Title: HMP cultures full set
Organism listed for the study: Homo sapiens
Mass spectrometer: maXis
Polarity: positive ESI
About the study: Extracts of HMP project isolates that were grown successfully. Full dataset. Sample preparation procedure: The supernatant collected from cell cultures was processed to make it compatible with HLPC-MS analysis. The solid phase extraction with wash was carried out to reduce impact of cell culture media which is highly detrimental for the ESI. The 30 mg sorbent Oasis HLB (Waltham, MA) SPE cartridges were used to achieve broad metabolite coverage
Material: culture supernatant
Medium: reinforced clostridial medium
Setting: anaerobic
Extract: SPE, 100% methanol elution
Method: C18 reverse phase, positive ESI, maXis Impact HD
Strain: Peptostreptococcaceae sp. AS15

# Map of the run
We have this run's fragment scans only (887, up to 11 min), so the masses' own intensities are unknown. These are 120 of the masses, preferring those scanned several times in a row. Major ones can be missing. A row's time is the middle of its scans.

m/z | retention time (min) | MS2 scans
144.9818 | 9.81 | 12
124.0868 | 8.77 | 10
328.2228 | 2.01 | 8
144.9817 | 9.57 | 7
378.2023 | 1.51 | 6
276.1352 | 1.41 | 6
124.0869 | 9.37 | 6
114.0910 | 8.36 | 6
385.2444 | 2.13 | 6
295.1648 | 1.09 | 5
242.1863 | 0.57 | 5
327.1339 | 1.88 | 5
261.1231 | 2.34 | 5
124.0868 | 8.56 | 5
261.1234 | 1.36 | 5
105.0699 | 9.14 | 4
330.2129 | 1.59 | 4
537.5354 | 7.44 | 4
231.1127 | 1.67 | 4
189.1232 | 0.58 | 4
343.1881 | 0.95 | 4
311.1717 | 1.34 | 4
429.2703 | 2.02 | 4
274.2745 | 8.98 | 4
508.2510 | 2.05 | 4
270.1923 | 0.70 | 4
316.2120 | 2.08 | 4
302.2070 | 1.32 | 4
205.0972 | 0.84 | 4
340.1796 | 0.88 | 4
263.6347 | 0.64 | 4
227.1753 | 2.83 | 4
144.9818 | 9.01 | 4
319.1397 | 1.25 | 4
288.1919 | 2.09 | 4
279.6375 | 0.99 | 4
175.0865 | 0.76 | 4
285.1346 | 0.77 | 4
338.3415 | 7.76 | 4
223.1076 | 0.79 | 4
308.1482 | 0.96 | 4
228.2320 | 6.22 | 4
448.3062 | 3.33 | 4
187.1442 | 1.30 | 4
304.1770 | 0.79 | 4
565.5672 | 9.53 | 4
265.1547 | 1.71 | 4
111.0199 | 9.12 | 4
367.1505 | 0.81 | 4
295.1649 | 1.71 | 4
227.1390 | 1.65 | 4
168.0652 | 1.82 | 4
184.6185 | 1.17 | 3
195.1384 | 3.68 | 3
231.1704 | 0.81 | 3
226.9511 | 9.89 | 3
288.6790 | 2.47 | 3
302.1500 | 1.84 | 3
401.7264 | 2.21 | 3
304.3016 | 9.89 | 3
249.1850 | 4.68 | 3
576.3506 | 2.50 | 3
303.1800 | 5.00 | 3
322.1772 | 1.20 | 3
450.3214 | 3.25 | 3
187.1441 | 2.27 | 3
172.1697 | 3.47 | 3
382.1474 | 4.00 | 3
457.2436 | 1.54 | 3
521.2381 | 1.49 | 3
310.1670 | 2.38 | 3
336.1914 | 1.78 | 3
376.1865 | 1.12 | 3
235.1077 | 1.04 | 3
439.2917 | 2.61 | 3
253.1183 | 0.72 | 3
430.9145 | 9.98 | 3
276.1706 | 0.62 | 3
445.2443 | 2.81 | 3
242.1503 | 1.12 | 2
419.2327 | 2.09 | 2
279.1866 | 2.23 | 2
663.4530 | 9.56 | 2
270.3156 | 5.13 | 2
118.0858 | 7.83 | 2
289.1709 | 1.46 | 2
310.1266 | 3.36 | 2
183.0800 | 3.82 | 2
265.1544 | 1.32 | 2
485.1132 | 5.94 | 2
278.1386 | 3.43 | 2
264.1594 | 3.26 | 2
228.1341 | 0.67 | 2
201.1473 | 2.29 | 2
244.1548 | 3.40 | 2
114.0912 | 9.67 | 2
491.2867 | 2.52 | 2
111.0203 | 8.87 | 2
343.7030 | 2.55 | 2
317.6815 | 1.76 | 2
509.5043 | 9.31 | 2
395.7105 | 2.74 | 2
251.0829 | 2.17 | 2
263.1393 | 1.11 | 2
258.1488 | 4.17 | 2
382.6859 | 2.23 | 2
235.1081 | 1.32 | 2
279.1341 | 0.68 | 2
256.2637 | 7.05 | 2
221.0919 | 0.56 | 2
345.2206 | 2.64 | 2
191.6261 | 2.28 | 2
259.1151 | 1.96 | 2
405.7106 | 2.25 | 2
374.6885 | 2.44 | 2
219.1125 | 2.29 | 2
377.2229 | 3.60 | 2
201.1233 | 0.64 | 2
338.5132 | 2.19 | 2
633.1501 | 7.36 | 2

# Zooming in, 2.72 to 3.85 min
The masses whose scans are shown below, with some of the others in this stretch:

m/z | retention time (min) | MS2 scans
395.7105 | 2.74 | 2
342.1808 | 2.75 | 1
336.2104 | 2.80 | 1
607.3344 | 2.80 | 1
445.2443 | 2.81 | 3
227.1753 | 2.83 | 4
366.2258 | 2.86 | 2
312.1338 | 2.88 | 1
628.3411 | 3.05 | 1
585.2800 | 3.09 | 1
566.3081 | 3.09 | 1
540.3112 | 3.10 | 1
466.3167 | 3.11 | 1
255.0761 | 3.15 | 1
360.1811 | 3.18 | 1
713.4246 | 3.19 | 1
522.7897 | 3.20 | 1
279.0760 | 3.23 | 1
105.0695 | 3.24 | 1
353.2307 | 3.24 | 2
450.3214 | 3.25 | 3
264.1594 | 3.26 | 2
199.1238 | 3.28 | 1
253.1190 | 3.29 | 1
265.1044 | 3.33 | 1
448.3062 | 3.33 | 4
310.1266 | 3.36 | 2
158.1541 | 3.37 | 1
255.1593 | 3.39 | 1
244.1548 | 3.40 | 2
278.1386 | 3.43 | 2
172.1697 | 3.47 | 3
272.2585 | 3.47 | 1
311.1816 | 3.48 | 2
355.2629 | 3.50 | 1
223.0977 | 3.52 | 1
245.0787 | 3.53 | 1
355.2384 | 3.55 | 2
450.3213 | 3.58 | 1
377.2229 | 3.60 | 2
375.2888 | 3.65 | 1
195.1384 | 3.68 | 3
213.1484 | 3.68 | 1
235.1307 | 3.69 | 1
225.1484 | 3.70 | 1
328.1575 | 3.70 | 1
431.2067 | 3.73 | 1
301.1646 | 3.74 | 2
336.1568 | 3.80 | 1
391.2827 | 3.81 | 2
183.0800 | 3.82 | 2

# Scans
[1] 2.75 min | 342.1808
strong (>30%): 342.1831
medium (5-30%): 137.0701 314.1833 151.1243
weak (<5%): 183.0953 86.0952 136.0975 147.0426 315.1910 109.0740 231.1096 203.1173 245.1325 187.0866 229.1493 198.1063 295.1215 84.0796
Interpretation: Ion C19H24N3O3+, likely [M+H]+ of C19H23N3O3; structure open. A better scan would help confirm this.
Peak assignments: 84.0796: C5H10N+; 86.0952: C5H12N+; 136.0975: C5H14NO3+; 137.0701: C7H9N2O+; 187.0866: C11H11N2O+; 203.1173: C12H15N2O+; 314.1833: C18H24N3O2+; 342.1831: C19H24N3O3+ (precursor)

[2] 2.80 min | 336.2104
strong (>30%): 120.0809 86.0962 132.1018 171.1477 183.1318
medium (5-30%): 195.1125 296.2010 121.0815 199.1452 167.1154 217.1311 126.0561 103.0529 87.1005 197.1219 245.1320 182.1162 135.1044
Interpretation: Low-mass fragments fit 120.0809 C8H10N+, 86.0962 C5H12N+. Possible markers: 120.0809 (phenylalanine immonium), 86.0962 (leucine or isoleucine immonium). No formula scored well. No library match.

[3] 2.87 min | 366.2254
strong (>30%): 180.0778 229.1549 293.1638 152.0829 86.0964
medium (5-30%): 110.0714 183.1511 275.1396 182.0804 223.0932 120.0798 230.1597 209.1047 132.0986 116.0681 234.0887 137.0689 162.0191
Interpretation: Low-mass fragments fit 86.0964 C5H12N+. Possible markers: 86.0964 (leucine or isoleucine immonium). No formula scored well. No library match.

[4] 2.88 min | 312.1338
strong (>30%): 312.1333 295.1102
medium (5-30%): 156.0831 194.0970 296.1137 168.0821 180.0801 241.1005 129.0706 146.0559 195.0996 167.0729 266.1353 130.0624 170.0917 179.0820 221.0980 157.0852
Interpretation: Tentative composition C17H18N3O3+. A better scan would help confirm this.

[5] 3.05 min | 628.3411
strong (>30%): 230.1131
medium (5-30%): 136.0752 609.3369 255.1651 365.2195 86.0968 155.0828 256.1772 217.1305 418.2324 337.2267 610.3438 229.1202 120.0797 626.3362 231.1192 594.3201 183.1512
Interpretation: Low-mass fragments fit 86.0968 C5H12N+. No formula scored well. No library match.

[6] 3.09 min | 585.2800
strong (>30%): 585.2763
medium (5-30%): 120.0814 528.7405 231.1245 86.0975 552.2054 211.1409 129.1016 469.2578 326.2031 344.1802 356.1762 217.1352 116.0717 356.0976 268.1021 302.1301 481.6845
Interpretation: Low-mass fragments fit 120.0814 C8H10N+. Possible markers: 120.0814 (phenylalanine immonium). No formula scored well. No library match.

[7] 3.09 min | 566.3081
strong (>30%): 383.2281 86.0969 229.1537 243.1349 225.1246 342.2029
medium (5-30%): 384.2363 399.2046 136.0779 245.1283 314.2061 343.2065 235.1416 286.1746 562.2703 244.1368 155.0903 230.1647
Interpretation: Low-mass fragments fit 86.0969 C5H12N+. Possible markers: 86.0969 (leucine or isoleucine immonium). No formula scored well. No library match.

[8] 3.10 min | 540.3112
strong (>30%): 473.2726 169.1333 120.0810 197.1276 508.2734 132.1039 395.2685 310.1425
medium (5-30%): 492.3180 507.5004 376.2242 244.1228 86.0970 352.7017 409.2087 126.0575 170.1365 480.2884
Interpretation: Precursor loses C2H4O2 to 480.2884. Low-mass fragments fit 120.0810 C8H10N+, 86.0970 C5H12N+. Possible markers: 120.0810 (phenylalanine immonium), 86.0970 (leucine or isoleucine immonium). No formula scored well. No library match.

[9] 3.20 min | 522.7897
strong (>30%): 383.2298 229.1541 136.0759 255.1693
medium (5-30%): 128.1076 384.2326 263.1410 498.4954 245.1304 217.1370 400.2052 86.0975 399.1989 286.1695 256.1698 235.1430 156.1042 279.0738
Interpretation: Low-mass fragments fit 136.0759 C8H10NO+, 128.1076 C7H14NO+. Possible markers: 136.0759 (tyrosine immonium). No formula scored well. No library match.

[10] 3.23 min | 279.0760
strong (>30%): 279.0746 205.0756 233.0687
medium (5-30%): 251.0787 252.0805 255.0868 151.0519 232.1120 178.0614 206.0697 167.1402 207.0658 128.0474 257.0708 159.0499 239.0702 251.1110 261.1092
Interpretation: Ion C16H11N2O3+, likely [M+H]+ of C16H10N2O3; structure open.
Peak assignments: 205.0756: C14H9N2+; 207.0658: C14H9NO+•; 233.0687: C15H9N2O+; 239.0702: C15H11O3+; 279.0746: C16H11N2O3+ (precursor)

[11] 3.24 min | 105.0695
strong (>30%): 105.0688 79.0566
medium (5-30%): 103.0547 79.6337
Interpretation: Composition C8H9+; not identified further. A better scan would help confirm this.

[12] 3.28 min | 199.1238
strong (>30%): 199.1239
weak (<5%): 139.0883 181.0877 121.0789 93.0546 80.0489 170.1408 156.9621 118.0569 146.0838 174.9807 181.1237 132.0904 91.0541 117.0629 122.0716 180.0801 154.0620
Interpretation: Tentative composition C13H15N2+. A better scan would help confirm this.

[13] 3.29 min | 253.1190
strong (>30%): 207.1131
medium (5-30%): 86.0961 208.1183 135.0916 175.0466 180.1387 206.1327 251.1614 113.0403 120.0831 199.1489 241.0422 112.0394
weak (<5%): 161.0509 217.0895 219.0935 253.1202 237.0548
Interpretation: Ion C12H17N2O4+, likely [M+H]+ of C12H16N2O4; structure open.
Peak assignments: 86.0961: C5H12N+; 112.0394: C5H6NO2+; 135.0916: C8H11N2+; 207.1131: C11H15N2O2+; 253.1202: C12H17N2O4+ (precursor)

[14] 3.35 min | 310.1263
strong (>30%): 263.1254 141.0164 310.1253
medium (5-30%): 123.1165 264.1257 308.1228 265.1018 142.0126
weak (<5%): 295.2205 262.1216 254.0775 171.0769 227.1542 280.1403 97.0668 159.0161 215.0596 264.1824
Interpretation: Tentative composition C13H21NNaO6+.
Peak assignments: 123.1165: C9H15+; 141.0164: C4H6NaO4+; 142.0126: C5H4NO4+; 265.1018: C12H18NaO5+

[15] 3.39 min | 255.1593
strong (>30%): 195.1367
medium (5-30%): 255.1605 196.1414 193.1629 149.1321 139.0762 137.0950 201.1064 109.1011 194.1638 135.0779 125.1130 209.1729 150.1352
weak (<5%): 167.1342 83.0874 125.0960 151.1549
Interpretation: Tentative composition C14H23O4+.
Peak assignments: 109.1011: C8H13+; 125.0960: C8H13O+; 137.0950: C9H13O+; 149.1321: C11H17+; 195.1367: C12H19O2+; 255.1605: C14H23O4+ (precursor)

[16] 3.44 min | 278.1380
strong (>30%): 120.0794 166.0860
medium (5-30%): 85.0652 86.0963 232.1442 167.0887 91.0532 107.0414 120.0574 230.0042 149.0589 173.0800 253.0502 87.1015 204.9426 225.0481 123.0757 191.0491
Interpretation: Ion C15H20NO4+, likely [M+H]+ of C15H19NO4; structure open. Class: Carboxylic acids and derivatives.
Peak assignments: 85.0652: C5H9O+; 86.0963: C5H12N+; 91.0532: C7H7+; 120.0794: C8H10N+; 149.0589: C9H9O2+; 166.0860: C9H12NO2+; 173.0800: C8H13O4+

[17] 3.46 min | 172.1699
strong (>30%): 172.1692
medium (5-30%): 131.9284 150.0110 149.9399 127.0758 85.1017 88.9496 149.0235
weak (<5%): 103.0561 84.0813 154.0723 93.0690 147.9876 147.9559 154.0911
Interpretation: Tentative composition C10H22NO+.

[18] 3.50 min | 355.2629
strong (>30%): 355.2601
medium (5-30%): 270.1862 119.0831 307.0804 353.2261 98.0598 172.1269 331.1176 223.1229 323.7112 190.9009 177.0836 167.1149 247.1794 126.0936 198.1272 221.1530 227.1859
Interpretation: Composition C24H35O2+; not identified further. A better scan would help confirm this. Some main peaks are unassigned, so the spectrum may be mixed.

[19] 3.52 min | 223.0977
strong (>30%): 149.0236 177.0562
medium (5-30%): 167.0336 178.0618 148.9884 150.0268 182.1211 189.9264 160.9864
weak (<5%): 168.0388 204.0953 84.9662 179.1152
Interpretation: Likely Diethyl phthalate, CCOC(=O)c1ccccc1C(=O)OCC (C12H14O4, [M+H]+). A better scan would help confirm this.
Possible structures for C12H14O4 [M+H]+ (probability): 77% Diethyl phthalate, CCOC(=O)c1ccccc1C(=O)OCC; 23% something else
Peak assignments: 149.0236: C8H5O3+; 167.0336: C8H7O4+

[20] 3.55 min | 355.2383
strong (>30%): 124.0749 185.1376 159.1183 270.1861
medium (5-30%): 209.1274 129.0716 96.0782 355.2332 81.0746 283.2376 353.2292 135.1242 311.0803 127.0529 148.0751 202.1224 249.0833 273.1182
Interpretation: Tentative composition C22H31N2O2+.

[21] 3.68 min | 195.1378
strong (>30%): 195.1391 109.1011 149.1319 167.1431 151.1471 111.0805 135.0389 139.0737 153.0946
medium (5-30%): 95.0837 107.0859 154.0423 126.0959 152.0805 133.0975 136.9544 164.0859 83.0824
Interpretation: Ion C12H19O2+, likely [M+H]+ of C12H18O2; structure open.
Peak assignments: 107.0859: C8H11+; 109.1011: C8H13+; 111.0805: C7H11O+; 139.0737: C8H11O2+; 149.1319: C11H17+; 151.1471: C11H19+; 167.1431: C11H19O+; 195.1391: C12H19O2+ (precursor)

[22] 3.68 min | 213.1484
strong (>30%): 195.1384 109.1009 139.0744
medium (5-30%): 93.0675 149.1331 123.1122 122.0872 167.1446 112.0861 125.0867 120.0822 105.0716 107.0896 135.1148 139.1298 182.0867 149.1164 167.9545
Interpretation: Precursor loses H2O to 195.1384, CH2O2 + H2O to 149.1331. Low-mass fragments fit 149.1331 C11H17+, 109.1009 C8H13+. No formula scored well. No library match.

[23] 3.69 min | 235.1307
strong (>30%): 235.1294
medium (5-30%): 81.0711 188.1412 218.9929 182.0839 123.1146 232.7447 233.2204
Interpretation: Composition C12H20NaO3+; not identified further. Another ion of the same compound would help confirm this.

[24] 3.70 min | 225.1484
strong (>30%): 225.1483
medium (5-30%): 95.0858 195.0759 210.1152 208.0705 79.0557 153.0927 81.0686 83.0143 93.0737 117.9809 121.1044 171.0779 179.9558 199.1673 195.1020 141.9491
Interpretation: Tentative composition C13H21O3+.

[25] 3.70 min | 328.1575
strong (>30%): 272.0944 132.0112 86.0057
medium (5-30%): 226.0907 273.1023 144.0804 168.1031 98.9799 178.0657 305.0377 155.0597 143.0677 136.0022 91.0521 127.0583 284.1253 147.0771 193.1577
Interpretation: Precursor loses C4H8 to 272.0944. Low-mass fragments fit 144.0804 C10H10N+. Candidate ion formulas, none certain: C16H26NO4S+, score 0.37. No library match.

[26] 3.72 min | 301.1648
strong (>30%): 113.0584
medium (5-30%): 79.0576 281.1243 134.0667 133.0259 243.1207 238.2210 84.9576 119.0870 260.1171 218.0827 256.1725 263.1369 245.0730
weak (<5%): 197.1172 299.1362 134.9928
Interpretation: Tentative composition C15H25O6+. Another ion of the same compound would help confirm this.
Peak assignments: 113.0584: C6H9O2+; 197.1172: C11H17O3+; 243.1207: C12H19O5+

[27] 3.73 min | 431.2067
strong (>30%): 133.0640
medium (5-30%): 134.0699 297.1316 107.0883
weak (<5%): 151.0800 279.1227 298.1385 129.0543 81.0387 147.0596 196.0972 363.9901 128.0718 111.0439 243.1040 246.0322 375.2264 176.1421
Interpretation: Tentative composition C24H31O7+. A better scan would help confirm this.
Peak assignments: 129.0543: C6H9O3+; 133.0640: C9H9O+; 279.1227: C15H19O5+; 297.1316: C15H21O6+

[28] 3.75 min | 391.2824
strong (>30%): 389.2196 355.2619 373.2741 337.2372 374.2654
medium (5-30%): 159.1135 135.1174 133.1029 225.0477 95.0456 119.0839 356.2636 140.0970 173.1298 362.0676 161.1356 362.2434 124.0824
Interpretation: Tentative composition C24H39O4+. Some main peaks are unassigned, so the spectrum may be mixed.

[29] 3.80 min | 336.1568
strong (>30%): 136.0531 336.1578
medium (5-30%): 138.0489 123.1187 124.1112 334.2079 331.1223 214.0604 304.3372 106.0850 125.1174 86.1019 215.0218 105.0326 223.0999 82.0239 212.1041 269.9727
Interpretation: Tentative composition C19H23NNaO3+. Another ion of the same compound would help confirm this.

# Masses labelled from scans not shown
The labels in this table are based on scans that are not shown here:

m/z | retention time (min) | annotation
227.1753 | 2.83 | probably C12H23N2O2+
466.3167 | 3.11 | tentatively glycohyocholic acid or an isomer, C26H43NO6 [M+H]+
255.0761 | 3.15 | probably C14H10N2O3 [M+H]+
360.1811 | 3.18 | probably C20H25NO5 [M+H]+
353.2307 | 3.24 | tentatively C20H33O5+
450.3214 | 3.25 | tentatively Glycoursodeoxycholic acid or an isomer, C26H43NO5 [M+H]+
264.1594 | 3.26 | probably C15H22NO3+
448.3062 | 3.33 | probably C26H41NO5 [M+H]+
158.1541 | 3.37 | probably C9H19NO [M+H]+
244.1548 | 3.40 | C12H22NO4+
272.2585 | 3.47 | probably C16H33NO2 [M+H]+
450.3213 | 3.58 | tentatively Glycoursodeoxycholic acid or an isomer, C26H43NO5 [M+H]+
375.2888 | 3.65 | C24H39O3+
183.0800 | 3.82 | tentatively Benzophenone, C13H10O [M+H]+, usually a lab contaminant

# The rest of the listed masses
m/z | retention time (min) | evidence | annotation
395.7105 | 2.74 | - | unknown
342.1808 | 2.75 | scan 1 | probably C19H23N3O3 [M+H]+
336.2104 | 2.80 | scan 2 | unknown
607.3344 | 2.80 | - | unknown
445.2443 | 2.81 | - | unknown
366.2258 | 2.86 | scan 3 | unknown
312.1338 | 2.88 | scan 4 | tentatively C17H18N3O3+
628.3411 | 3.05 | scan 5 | unknown
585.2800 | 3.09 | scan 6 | unknown
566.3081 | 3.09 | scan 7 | unknown
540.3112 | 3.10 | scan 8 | unknown
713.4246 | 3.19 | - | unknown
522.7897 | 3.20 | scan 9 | unknown
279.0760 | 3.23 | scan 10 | probably C16H10N2O3 [M+H]+
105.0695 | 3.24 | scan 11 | probably C8H9+
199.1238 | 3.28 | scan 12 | tentatively C13H15N2+
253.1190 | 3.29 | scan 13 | probably C12H16N2O4 [M+H]+
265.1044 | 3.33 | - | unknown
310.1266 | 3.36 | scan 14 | tentatively C13H21NNaO6+
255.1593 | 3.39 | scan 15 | tentatively C14H23O4+
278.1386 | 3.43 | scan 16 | probably C15H19NO4 [M+H]+
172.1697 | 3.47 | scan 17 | tentatively C10H22NO+
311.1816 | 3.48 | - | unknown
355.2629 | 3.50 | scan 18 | probably C24H35O2+ (the spectrum may be mixed)
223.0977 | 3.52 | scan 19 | likely Diethyl phthalate, C12H14O4 [M+H]+, usually a lab contaminant
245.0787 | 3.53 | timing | probably [M+Na]+ of the molecule that gives 223.0977 (likely Diethyl phthalate), usually a lab contaminant
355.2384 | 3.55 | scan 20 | tentatively C22H31N2O2+
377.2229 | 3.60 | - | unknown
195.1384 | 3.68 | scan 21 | probably C12H18O2 [M+H]+
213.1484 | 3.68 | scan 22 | unknown
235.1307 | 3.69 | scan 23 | probably C12H20NaO3+
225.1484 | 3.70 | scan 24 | tentatively C13H21O3+
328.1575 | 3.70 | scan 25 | unknown
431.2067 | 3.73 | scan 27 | tentatively C24H31O7+
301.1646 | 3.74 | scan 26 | tentatively C15H25O6+
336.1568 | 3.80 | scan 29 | tentatively C19H23NNaO3+
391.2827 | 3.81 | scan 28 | tentatively C24H39O4+ (the spectrum may be mixed)

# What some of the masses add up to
- At 3.52 min, 2 masses probably come from one molecule, likely Diethyl phthalate (C12H14O4), usually a lab contaminant: 223.0977 [M+H]+ and 245.0787 [M+Na]+.